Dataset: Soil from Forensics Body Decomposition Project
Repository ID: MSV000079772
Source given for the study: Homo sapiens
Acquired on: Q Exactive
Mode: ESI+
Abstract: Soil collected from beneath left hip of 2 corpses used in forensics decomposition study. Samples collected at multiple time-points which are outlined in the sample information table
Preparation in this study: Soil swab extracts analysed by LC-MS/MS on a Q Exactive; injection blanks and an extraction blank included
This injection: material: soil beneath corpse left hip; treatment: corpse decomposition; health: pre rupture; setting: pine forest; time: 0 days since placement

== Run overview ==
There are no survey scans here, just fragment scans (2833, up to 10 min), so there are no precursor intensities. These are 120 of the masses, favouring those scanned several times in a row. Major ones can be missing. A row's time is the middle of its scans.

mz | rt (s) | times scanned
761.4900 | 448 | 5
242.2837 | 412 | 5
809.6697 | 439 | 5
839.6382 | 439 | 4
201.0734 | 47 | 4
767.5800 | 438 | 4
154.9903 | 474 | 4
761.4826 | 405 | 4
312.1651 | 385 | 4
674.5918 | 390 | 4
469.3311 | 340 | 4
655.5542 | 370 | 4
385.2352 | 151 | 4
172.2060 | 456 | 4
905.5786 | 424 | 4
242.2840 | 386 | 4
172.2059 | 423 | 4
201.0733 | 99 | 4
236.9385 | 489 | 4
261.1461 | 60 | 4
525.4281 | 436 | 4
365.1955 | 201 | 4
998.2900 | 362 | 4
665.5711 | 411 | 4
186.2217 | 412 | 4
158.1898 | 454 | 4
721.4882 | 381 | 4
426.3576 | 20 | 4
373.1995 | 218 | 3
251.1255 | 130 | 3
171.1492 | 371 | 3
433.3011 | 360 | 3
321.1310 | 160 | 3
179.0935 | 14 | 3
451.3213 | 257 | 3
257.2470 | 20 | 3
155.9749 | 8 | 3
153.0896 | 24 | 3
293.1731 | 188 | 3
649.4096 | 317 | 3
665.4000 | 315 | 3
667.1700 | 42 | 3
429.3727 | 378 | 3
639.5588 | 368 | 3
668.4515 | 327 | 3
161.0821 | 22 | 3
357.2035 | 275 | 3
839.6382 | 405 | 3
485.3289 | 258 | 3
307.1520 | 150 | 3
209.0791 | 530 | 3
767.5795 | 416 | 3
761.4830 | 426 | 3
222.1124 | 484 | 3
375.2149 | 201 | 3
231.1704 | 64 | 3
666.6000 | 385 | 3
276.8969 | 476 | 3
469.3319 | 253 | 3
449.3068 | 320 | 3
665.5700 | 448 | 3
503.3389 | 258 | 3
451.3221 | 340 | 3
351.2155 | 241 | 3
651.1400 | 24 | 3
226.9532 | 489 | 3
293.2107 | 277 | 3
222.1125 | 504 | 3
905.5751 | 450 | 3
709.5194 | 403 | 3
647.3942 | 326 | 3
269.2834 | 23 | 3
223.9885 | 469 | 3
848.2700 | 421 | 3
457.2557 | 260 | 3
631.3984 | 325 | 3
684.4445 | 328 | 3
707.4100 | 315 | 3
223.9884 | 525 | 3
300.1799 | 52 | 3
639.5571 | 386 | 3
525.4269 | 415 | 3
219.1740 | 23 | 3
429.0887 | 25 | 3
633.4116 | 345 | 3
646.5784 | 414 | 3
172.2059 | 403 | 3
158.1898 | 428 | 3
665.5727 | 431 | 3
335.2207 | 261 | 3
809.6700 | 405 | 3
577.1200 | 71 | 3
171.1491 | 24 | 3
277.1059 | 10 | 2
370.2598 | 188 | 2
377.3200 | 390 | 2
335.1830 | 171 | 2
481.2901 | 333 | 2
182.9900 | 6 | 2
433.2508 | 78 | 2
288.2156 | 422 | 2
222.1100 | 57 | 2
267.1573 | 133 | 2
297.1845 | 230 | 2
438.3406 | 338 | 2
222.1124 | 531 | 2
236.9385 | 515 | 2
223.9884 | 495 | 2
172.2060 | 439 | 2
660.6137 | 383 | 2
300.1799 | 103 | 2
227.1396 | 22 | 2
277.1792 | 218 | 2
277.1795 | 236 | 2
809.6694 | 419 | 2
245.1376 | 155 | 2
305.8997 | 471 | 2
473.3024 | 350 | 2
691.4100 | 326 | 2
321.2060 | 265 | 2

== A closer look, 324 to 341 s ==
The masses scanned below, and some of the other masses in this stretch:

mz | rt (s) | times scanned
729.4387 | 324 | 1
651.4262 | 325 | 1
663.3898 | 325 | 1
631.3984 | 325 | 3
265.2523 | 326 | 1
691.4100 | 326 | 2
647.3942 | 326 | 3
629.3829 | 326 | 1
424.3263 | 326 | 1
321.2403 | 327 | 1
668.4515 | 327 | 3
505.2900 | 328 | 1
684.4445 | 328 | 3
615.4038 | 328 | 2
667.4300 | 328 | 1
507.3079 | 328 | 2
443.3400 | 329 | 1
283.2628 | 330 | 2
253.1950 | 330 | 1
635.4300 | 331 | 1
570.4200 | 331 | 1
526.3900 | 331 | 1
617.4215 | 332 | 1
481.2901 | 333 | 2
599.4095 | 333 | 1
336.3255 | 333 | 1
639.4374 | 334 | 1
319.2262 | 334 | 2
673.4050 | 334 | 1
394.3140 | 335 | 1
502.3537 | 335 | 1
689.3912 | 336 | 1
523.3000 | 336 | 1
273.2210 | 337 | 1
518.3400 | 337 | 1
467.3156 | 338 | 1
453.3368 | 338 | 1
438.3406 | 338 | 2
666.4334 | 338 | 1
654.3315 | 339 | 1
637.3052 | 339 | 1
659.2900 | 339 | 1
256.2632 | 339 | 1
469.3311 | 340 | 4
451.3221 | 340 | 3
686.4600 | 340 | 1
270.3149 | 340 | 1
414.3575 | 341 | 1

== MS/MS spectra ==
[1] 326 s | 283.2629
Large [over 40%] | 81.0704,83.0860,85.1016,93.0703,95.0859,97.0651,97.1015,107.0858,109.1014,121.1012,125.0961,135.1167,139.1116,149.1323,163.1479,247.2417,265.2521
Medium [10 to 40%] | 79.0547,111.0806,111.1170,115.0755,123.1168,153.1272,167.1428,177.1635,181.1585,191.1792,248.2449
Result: Ion formula C18H35O2+; adduct and structure open. Confidence 1.00.
Peak formulas, by exact mass:
  79.0547 = C6H7+
  81.0704 = C6H9+
  83.0860 = C6H11+
  85.1016 = C6H13+ (loss of C12H22O2)
  93.0703 = C7H9+
  95.0859 = C7H11+ (loss of C11H24O2)
  97.0651 = C6H9O+ (loss of C12H26O)
  97.1015 = C7H13+ (loss of C11H22O2)
  107.0858 = C8H11+
  109.1014 = C8H13+ (loss of C10H22O2)
  111.0806 = C7H11O+ (loss of C11H24O)
  111.1170 = C8H15+ (loss of C10H20O2)
  115.0755 = C6H11O2+ (loss of C12H24)
  123.1168 = C9H15+ (loss of C9H20O2)
  125.0961 = C8H13O+ (loss of C10H22O)
  135.1167 = C10H15+
  139.1116 = C9H15O+ (loss of C9H20O)
  149.1323 = C11H17+
  153.1272 = C10H17O+ (loss of C8H18O)
  167.1428 = C11H19O+ (loss of C7H16O)
  181.1585 = C12H21O+ (loss of C6H14O)
  247.2417 = C18H31+ (loss of 2 H2O)
  265.2521 = C18H33O+ (loss of H2O)

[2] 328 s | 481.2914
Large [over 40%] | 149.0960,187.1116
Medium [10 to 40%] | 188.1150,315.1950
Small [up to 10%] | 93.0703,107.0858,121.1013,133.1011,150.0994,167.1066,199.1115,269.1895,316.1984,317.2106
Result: Best ion formula, uncertain: C28H42NaO5+. A better scan would help confirm this. Confidence 0.73.
Peak formulas, by exact mass:
  149.0960 = C10H13O+
  187.1116 = C13H15O+
  199.1115 = C14H15O+
  269.1895 = C19H25O+
  315.1950 = C20H27O3+ (loss of C8H15NaO2)
Structure candidates for C28H42O5 [M+Na]+, most likely first:
  Chaxine B, CC(C)C(C)C=CC(C)C1CCC2C(=CC(=O)OC3(C)CCC(O)CC3=O)C(=O)CCC21C 0.14
  something else 0.86

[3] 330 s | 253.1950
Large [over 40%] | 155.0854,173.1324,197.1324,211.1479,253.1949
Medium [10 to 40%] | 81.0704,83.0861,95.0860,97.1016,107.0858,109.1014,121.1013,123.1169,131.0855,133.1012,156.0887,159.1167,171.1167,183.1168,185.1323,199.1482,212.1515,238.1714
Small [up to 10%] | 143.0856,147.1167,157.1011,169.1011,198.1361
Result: Ion formula C19H25+; adduct and structure open. Confidence 1.00.
Peak formulas, by exact mass:
  81.0704 = C6H9+ (loss of C13H16)
  83.0861 = C6H11+ (loss of C13H14)
  95.0860 = C7H11+ (loss of C12H14)
  97.1016 = C7H13+ (loss of C12H12)
  107.0858 = C8H11+ (loss of C11H14)
  109.1014 = C8H13+ (loss of C11H12)
  123.1169 = C9H15+ (loss of C10H10)
  131.0855 = C10H11+ (loss of C9H14)
  143.0856 = C11H11+ (loss of C8H14)
  147.1167 = C11H15+ (loss of C8H10)
  155.0854 = C12H11+ (loss of C7H14)
  157.1011 = C12H13+ (loss of C7H12)
  159.1167 = C12H15+ (loss of C7H10)
  169.1011 = C13H13+ (loss of C6H12)
  171.1167 = C13H15+ (loss of C6H10)
  173.1324 = C13H17+ (loss of C6H8)
  183.1168 = C14H15+ (loss of C5H10)
  185.1323 = C14H17+ (loss of C5H8)
  197.1324 = C15H17+ (loss of C4H8)
  199.1482 = C15H19+ (loss of C4H6)
  211.1479 = C16H19+ (loss of C3H6)
  238.1714 = C18H22+•
  253.1949 = C19H25+ (precursor)

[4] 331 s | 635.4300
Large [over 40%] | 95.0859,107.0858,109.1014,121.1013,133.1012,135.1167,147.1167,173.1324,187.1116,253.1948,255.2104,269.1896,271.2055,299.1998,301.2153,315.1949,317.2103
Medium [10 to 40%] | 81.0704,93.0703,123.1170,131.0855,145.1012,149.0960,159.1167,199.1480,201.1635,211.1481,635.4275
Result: Best ion formula, uncertain: C40H59O6+. Confidence 0.74.
Peak formulas, by exact mass:
  81.0704 = C6H9+
  93.0703 = C7H9+
  95.0859 = C7H11+
  107.0858 = C8H11+
  109.1014 = C8H13+
  123.1170 = C9H15+
  131.0855 = C10H11+
  135.1167 = C10H15+
  145.1012 = C11H13+
  147.1167 = C11H15+
  149.0960 = C10H13O+
  159.1167 = C12H15+
  173.1324 = C13H17+
  187.1116 = C13H15O+
  199.1480 = C15H19+
  201.1635 = C15H21+
  211.1481 = C16H19+
  253.1948 = C19H25+
  255.2104 = C19H27+
  269.1896 = C19H25O+
  271.2055 = C19H27O+
  299.1998 = C20H27O2+
  301.2153 = C20H29O2+
  315.1949 = C20H27O3+
  317.2103 = C20H29O3+
  635.4275 = C40H59O6+ (precursor)

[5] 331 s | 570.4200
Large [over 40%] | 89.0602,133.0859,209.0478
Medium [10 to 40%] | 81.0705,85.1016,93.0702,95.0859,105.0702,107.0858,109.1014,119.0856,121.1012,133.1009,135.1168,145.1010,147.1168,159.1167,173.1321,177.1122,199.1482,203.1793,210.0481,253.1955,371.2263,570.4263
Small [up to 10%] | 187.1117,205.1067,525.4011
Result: Best ion formula, uncertain: C28H60NO10+. Confidence 0.60.
Peak formulas, by exact mass:
  81.0705 = C6H9+
  85.1016 = C6H13+
  89.0602 = C4H9O2+
  93.0702 = C7H9+
  95.0859 = C7H11+
  105.0702 = C8H9+
  107.0858 = C8H11+
  109.1014 = C8H13+
  119.0856 = C9H11+
  135.1168 = C10H15+
  145.1010 = C11H13+
  147.1168 = C11H15+
  159.1167 = C12H15+
  173.1321 = C13H17+
  177.1122 = C8H17O4+
  187.1117 = C13H15O+
  199.1482 = C15H19+
  203.1793 = C15H23+
  205.1067 = C9H17O5+
  253.1955 = C19H25+
  371.2263 = C16H35O9+ (loss of C12H25NO)
  525.4011 = C27H57O9+ (loss of CH3NO)
  570.4263 = C28H60NO10+ (precursor)

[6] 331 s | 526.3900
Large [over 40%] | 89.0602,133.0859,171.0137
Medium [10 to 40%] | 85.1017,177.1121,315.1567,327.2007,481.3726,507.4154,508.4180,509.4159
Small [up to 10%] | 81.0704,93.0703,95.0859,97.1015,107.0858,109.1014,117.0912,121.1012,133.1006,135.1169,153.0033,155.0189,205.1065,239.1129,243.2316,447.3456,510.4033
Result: Low-mass fragments fit 135.1169 C10H15+, 117.0912 C6H13O2+, 109.1014 C8H13+, 107.0858 C8H11+, 97.1015 C7H13+, 95.0859 C7H11+, 93.0703 C7H9+, 89.0602 C4H9O2+, 85.1017 C6H13+, 81.0704 C6H9+.

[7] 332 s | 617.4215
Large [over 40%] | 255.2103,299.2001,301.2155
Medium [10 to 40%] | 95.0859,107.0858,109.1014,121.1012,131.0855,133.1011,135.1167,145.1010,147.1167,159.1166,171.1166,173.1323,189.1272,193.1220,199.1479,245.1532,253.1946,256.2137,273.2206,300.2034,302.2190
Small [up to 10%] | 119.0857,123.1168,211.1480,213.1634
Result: Best ion formula, uncertain: C40H57O5+. This ion alone may not settle the call. Confidence 0.63.
Peak formulas, by exact mass:
  95.0859 = C7H11+
  107.0858 = C8H11+
  109.1014 = C8H13+
  119.0857 = C9H11+
  123.1168 = C9H15+
  131.0855 = C10H11+
  135.1167 = C10H15+
  145.1010 = C11H13+
  147.1167 = C11H15+
  159.1166 = C12H15+
  171.1166 = C13H15+
  173.1323 = C13H17+
  189.1272 = C13H17O+
  193.1220 = C12H17O2+
  199.1479 = C15H19+
  211.1480 = C16H19+
  213.1634 = C16H21+
  245.1532 = C16H21O2+
  253.1946 = C19H25+
  255.2103 = C19H27+
  273.2206 = C19H29O+
  299.2001 = C20H27O2+
  301.2155 = C20H29O2+

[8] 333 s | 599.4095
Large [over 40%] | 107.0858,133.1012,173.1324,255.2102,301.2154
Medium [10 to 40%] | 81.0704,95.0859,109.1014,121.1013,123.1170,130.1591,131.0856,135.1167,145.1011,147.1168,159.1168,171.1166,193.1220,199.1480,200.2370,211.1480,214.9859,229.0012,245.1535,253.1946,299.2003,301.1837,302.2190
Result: Low-mass fragments fit 173.1324 C13H17+, 171.1166 C13H15+, 159.1168 C12H15+, 147.1168 C11H15+, 145.1011 C11H13+, 135.1167 C10H15+, 131.0856 C10H11+, 130.1591 C8H20N+, 123.1170 C9H15+, 109.1014 C8H13+, 107.0858 C8H11+, 95.0859 C7H11+, 81.0704 C6H9+.

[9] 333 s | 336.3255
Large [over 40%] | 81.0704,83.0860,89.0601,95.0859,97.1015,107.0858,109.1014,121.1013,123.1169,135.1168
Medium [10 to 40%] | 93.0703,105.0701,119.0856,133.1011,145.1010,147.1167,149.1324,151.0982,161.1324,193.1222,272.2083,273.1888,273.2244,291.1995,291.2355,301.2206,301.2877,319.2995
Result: Ion formula C22H42NO+; adduct and structure open. Confidence 0.92.
Peak formulas, by exact mass:
  81.0704 = C6H9+
  83.0860 = C6H11+
  93.0703 = C7H9+
  95.0859 = C7H11+
  97.1015 = C7H13+
  105.0701 = C8H9+
  107.0858 = C8H11+
  109.1014 = C8H13+
  119.0856 = C9H11+
  123.1169 = C9H15+
  135.1168 = C10H15+
  145.1010 = C11H13+
  147.1167 = C11H15+
  149.1324 = C11H17+ (loss of C11H25NO)
  161.1324 = C12H17+
  301.2877 = C22H37+ (loss of H2O + NH3)
  319.2995 = C22H39O+ (loss of NH3)

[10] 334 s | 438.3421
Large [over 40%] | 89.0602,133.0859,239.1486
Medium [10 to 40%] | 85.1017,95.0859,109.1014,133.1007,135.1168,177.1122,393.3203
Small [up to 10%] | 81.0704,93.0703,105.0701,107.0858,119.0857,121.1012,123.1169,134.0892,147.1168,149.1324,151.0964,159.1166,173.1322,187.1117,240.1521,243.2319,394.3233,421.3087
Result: Precursor loses CH3NO to 393.3203. Tentative formulas, best first: C22H48NO7+ 0.76. If right, neutral C22H44O7, [M+NH4]+. If C22H48NO7+: fragment formulas: 393.3203 C21H45O6+, 243.2319 C15H31O2+, 239.1486 C10H23O6+, 187.1117 C13H15O+, 177.1122 C8H17O4+, 173.1322 C13H17+, 159.1166 C12H15+, 151.0964 C6H15O4+, 149.1324 C11H17+, 147.1168 C11H15+, 135.1168 C10H15+, 123.1169 C9H15+, 119.0857 C9H11+, 109.1014 C8H13+, 107.0858 C8H11+, 105.0701 C8H9+, 95.0859 C7H11+, 93.0703 C7H9+, 89.0602 C4H9O2+, 85.1017 C6H13+, 81.0704 C6H9+.

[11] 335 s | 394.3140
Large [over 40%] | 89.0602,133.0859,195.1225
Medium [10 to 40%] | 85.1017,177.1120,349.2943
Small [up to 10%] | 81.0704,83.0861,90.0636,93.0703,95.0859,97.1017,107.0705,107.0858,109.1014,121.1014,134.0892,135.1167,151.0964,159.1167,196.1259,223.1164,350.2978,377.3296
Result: Likely formula C20H40O6 ([M+NH4]+, ion C20H44NO6+). Confidence 0.90.
Peak formulas, by exact mass:
  81.0704 = C6H9+
  85.1017 = C6H13+
  89.0602 = C4H9O2+
  95.0859 = C7H11+
  107.0705 = C4H11O3+
  109.1014 = C8H13+
  151.0964 = C6H15O4+
  177.1120 = C8H17O4+
  195.1225 = C8H19O5+ (loss of C12H25NO)
  349.2943 = C19H41O5+ (loss of CH3NO)
Structure candidates for C20H40O6 [M+NH4]+, most likely first:
  CCCCCCCCCCCOCCOCCOCCOCCOC=O (in silico) 0.11
  CCCCCCCCC=COCCOCCOCCOCCOCCO (in silico) 0.03
  something else 0.86

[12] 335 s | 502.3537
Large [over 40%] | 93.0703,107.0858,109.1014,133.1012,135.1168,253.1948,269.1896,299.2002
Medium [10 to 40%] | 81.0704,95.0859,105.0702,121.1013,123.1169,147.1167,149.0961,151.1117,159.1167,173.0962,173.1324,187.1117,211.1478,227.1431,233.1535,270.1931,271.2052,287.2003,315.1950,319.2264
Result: Likely formula C30H44O5 ([M+NH4]+, ion C30H48NO5+). Confidence 0.93.
Peak formulas, by exact mass:
  81.0704 = C6H9+
  93.0703 = C7H9+
  95.0859 = C7H11+
  105.0702 = C8H9+
  107.0858 = C8H11+
  109.1014 = C8H13+
  123.1169 = C9H15+
  135.1168 = C10H15+
  147.1167 = C11H15+
  149.0961 = C10H13O+
  151.1117 = C10H15O+
  159.1167 = C12H15+
  173.0962 = C12H13O+
  173.1324 = C13H17+
  187.1117 = C13H15O+
  211.1478 = C16H19+
  227.1431 = C16H19O+
  233.1535 = C15H21O2+
  253.1948 = C19H25+
  269.1896 = C19H25O+
  271.2052 = C19H27O+
  287.2003 = C19H27O2+
  299.2002 = C20H27O2+
  315.1950 = C20H27O3+ (loss of C10H21NO2)
  319.2264 = C20H31O3+ (loss of C10H17NO2)

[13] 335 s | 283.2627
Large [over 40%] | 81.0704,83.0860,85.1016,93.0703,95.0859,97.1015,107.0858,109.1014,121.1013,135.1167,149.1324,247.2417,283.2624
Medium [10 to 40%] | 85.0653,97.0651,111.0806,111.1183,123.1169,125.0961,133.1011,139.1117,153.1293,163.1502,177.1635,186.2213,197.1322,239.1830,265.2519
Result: Level 3: C18H34O2 | [M+H]+ | FA 18:1 or isomer. (fatty acid).
Peak formulas, by exact mass:
  81.0704 = C6H9+
  83.0860 = C6H11+
  85.0653 = C5H9O+ (loss of C13H26O)
  85.1016 = C6H13+ (loss of C12H22O2)
  93.0703 = C7H9+
  95.0859 = C7H11+ (loss of C11H24O2)
  97.0651 = C6H9O+ (loss of C12H26O)
  97.1015 = C7H13+ (loss of C11H22O2)
  107.0858 = C8H11+
  109.1014 = C8H13+ (loss of C10H22O2)
  111.0806 = C7H11O+ (loss of C11H24O)
  123.1169 = C9H15+ (loss of C9H20O2)
  125.0961 = C8H13O+ (loss of C10H22O)
  135.1167 = C10H15+
  139.1117 = C9H15O+ (loss of C9H20O)
  149.1324 = C11H17+
  247.2417 = C18H31+ (loss of 2 H2O)
  265.2519 = C18H33O+ (loss of H2O)
  283.2624 = C18H35O2+ (precursor)

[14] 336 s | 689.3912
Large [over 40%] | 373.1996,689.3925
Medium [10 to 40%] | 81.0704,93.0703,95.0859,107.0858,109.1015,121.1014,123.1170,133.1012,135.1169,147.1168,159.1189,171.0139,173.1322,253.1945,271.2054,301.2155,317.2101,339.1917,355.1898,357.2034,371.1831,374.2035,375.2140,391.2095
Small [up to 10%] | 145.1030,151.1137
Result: Low-mass fragments fit 173.1322 C13H17+, 147.1168 C11H15+, 135.1169 C10H15+, 123.1170 C9H15+, 109.1015 C8H13+, 107.0858 C8H11+, 95.0859 C7H11+, 93.0703 C7H9+, 81.0704 C6H9+.

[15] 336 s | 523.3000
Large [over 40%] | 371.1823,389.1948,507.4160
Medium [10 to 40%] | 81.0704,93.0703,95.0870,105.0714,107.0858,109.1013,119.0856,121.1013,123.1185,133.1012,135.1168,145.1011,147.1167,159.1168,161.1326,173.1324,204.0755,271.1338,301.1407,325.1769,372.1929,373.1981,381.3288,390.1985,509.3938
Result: Low-mass fragments fit 173.1324 C13H17+, 161.1326 C12H17+, 159.1168 C12H15+, 147.1167 C11H15+, 145.1011 C11H13+, 135.1168 C10H15+, 119.0856 C9H11+, 109.1013 C8H13+, 107.0858 C8H11+, 93.0703 C7H9+, 81.0704 C6H9+.

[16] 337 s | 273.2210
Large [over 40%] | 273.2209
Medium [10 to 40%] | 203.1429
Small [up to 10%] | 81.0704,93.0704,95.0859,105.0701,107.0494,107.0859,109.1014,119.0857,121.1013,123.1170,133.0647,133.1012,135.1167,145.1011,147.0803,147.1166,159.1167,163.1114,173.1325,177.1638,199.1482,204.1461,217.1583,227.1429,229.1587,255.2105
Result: Ion formula C19H29O+; adduct and structure open. Confidence 0.99.
Peak formulas, by exact mass:
  81.0704 = C6H9+ (loss of C13H20O)
  93.0704 = C7H9+ (loss of C12H20O)
  95.0859 = C7H11+ (loss of C12H18O)
  105.0701 = C8H9+ (loss of C11H20O)
  107.0494 = C7H7O+ (loss of C12H22)
  107.0859 = C8H11+ (loss of C11H18O)
  109.1014 = C8H13+ (loss of C11H16O)
  119.0857 = C9H11+ (loss of C10H18O)
  123.1170 = C9H15+ (loss of C10H14O)
  133.0647 = C9H9O+ (loss of C10H20)
  135.1167 = C10H15+ (loss of C9H14O)
  145.1011 = C11H13+ (loss of C8H16O)
  147.0803 = C10H11O+ (loss of C9H18)
  147.1166 = C11H15+ (loss of C8H14O)
  159.1167 = C12H15+ (loss of C7H14O)
  163.1114 = C11H15O+ (loss of C8H14)
  173.1325 = C13H17+ (loss of C6H12O)
  177.1638 = C13H21+ (loss of C6H8O)
  199.1482 = C15H19+ (loss of C4H10O)
  203.1429 = C14H19O+ (loss of C5H10)
  217.1583 = C15H21O+ (loss of C4H8)
  229.1587 = C16H21O+ (loss of C3H8)
  255.2105 = C19H27+ (loss of H2O)
  273.2209 = C19H29O+ (precursor)

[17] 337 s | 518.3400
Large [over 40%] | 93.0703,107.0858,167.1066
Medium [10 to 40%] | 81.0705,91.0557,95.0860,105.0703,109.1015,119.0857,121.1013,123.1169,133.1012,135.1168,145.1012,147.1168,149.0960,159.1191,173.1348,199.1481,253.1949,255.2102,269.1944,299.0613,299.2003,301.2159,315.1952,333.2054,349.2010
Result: Low-mass fragments fit 147.1168 C11H15+, 145.1012 C11H13+, 135.1168 C10H15+, 123.1169 C9H15+, 119.0857 C9H11+, 109.1015 C8H13+, 107.0858 C8H11+, 105.0703 C8H9+, 95.0860 C7H11+, 93.0703 C7H9+, 81.0705 C6H9+.

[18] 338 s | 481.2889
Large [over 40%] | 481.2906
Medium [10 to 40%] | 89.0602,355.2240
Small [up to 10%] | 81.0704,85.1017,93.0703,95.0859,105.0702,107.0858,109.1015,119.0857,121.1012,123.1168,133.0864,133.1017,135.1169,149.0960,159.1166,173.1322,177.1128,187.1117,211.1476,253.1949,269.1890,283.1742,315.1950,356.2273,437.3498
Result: Low-mass fragments fit 173.1322 C13H17+, 159.1166 C12H15+, 135.1169 C10H15+, 123.1168 C9H15+, 119.0857 C9H11+, 109.1015 C8H13+, 107.0858 C8H11+, 105.0702 C8H9+, 95.0859 C7H11+, 93.0703 C7H9+, 89.0602 C4H9O2+, 85.1017 C6H13+, 81.0704 C6H9+.

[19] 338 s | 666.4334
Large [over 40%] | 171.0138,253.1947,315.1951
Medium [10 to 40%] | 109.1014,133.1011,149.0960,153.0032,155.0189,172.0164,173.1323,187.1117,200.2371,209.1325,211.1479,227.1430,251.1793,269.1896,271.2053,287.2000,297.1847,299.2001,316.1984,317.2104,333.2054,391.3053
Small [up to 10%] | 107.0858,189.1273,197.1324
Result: Tentative formulas, best first: C33H65NO10P+ 0.59. If C33H65NO10P+: peaks explained: 391.3053 C21H43O6+, 333.2054 C20H29O4+, 317.2104 C20H29O3+, 315.1951 C20H27O3+, 299.2001 C20H27O2+, 297.1847 C20H25O2+, 287.2000 C19H27O2+, 271.2053 C19H27O+, 269.1896 C19H25O+, 253.1947 C19H25+, 251.1793 C19H23+, 227.1430 C16H19O+, 211.1479 C16H19+, 209.1325 C16H17+, 200.2371 C13H30N+, 197.1324 C15H17+, 189.1273 C13H17O+, 187.1117 C13H15O+, 173.1323 C13H17+, 149.0960 C10H13O+, 109.1014 C8H13+, 107.0858 C8H11+.

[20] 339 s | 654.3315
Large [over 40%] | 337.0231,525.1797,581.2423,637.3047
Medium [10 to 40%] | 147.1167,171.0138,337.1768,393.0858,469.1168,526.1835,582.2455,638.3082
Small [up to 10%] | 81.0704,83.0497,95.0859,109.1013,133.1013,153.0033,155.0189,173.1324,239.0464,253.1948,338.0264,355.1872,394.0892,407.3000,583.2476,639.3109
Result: [M+NH4]+ of C33H50O8P2; best candidate, uncertain: CC(C)(C)c1ccc(OP2(=O)OCC3(CO2)COP(=O)(Oc2ccc(C(C)(C)C)cc2C(C)(C)C)OC3)c(C(C)(C)C)c1. A better scan would help confirm this. Confidence 0.60.
Peak formulas, by exact mass:
  81.0704 = C6H9+
  83.0497 = C5H7O+
  95.0859 = C7H11+
  109.1013 = C8H13+
  147.1167 = C11H15+
  173.1324 = C13H17+
  239.0464 = C11H12O4P+
  253.1948 = C19H25+
  337.0231 = C11H15O8P2+
  393.0858 = C15H23O8P2+
  469.1168 = C21H27O8P2+ (loss of C12H27N)
  525.1797 = C25H35O8P2+ (loss of C8H19N)
  581.2423 = C29H43O8P2+ (loss of C4H11N)
  637.3047 = C33H51O8P2+ (loss of NH3)
Structure candidates for C33H50O8P2 [M+NH4]+, most likely first:
  CC(C)(C)c1ccc(OP2(=O)OCC3(CO2)COP(=O)(Oc2ccc(C(C)(C)C)cc2C(C)(C)C)OC3)c(C(C)(C)C)c1 0.60
  something else 0.40

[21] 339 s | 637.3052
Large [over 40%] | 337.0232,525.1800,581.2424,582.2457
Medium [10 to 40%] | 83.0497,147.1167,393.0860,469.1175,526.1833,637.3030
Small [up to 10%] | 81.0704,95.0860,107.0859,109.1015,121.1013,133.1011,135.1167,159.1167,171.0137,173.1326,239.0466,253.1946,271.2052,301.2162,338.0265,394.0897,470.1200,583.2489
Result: Appears at about the same time as scan 20, and the two masses fit one molecule, C33H50O8P2, as [M+NH4]+ there and [M+H]+ here. That would make the ion C33H51O8P2+.
Peak formulas, by exact mass:
  83.0497 = C5H7O+
  95.0860 = C7H11+
  107.0859 = C8H11+
  109.1015 = C8H13+
  135.1167 = C10H15+
  147.1167 = C11H15+
  173.1326 = C13H17+
  239.0466 = C11H12O4P+
  253.1946 = C19H25+
  271.2052 = C19H27O+
  337.0232 = C11H15O8P2+
  393.0860 = C15H23O8P2+
  469.1175 = C21H27O8P2+ (loss of C12H24)
  525.1800 = C25H35O8P2+ (loss of C8H16)
  581.2424 = C29H43O8P2+ (loss of C4H8)
  637.3030 = C33H51O8P2+ (precursor)
Structure candidates for C33H50O8P2 [M+H]+, most likely first:
  CC(C)(C)c1ccc(OP2(=O)OCC3(CO2)COP(=O)(Oc2ccc(C(C)(C)C)cc2C(C)(C)C)OC3)c(C(C)(C)C)c1 0.47
  something else 0.53

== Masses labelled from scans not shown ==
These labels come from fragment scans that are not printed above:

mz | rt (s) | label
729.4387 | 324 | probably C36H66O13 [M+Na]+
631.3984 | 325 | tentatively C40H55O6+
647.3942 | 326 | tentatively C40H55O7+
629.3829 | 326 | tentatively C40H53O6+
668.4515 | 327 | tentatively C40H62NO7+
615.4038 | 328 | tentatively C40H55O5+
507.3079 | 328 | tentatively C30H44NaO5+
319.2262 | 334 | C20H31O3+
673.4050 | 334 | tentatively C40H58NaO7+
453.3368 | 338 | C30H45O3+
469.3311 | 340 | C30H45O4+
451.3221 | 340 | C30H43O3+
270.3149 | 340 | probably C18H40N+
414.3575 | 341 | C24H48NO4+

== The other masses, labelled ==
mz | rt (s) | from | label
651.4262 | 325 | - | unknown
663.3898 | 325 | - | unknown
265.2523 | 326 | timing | probably [M+H-H2O]+ of the molecule that gives 283.2628 (tentatively FA 18:1 or an isomer)
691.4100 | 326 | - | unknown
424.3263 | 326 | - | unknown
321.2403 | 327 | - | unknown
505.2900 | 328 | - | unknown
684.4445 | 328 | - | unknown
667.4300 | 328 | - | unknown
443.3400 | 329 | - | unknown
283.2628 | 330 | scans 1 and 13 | tentatively FA 18:1 or an isomer, C18H34O2 [M+H]+
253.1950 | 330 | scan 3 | C19H25+
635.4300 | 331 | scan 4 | tentatively C40H59O6+
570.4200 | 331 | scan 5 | tentatively C28H60NO10+
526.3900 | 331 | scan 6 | unknown
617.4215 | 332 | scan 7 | tentatively C40H57O5+
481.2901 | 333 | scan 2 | tentatively C28H42NaO5+
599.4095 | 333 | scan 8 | unknown
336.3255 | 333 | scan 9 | C22H42NO+
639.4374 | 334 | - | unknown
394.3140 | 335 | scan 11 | probably C20H40O6 [M+NH4]+
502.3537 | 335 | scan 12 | probably C30H44O5 [M+NH4]+
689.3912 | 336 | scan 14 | unknown
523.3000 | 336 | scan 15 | unknown
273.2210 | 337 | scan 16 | C19H29O+
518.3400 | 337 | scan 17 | unknown
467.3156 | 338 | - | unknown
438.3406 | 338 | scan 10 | unknown
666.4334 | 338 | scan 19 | unknown
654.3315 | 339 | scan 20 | tentatively CC(C)(C)c1ccc(OP2(=O)OCC3(CO2)COP(=O)(Oc2ccc(C(C)(C)C)cc2C(C)(C)C)OC3)c(C(C)(C)C)c1, C33H50O8P2 [M+NH4]+, usually a lab contaminant
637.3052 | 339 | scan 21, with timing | probably [M+H]+ of the molecule that gives 654.3315 (C33H50O8P2), usually a lab contaminant
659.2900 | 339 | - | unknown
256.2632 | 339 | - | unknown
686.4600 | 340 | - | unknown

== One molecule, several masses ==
- At 330 s, 2 masses probably come from one molecule, tentatively FA 18:1 or an isomer (C18H34O2): 283.2628 [M+H]+ and 265.2523 [M+H-H2O]+.
- At 339 s, 2 masses probably come from one molecule, tentatively CC(C)(C)c1ccc(OP2(=O)OCC3(CO2)COP(=O)(Oc2ccc(C(C)(C)C)cc2C(C)(C)C)OC3)c(C(C)(C)C)c1 (C33H50O8P2), usually a lab contaminant: 654.3315 [M+NH4]+ and 637.3052 [M+H]+.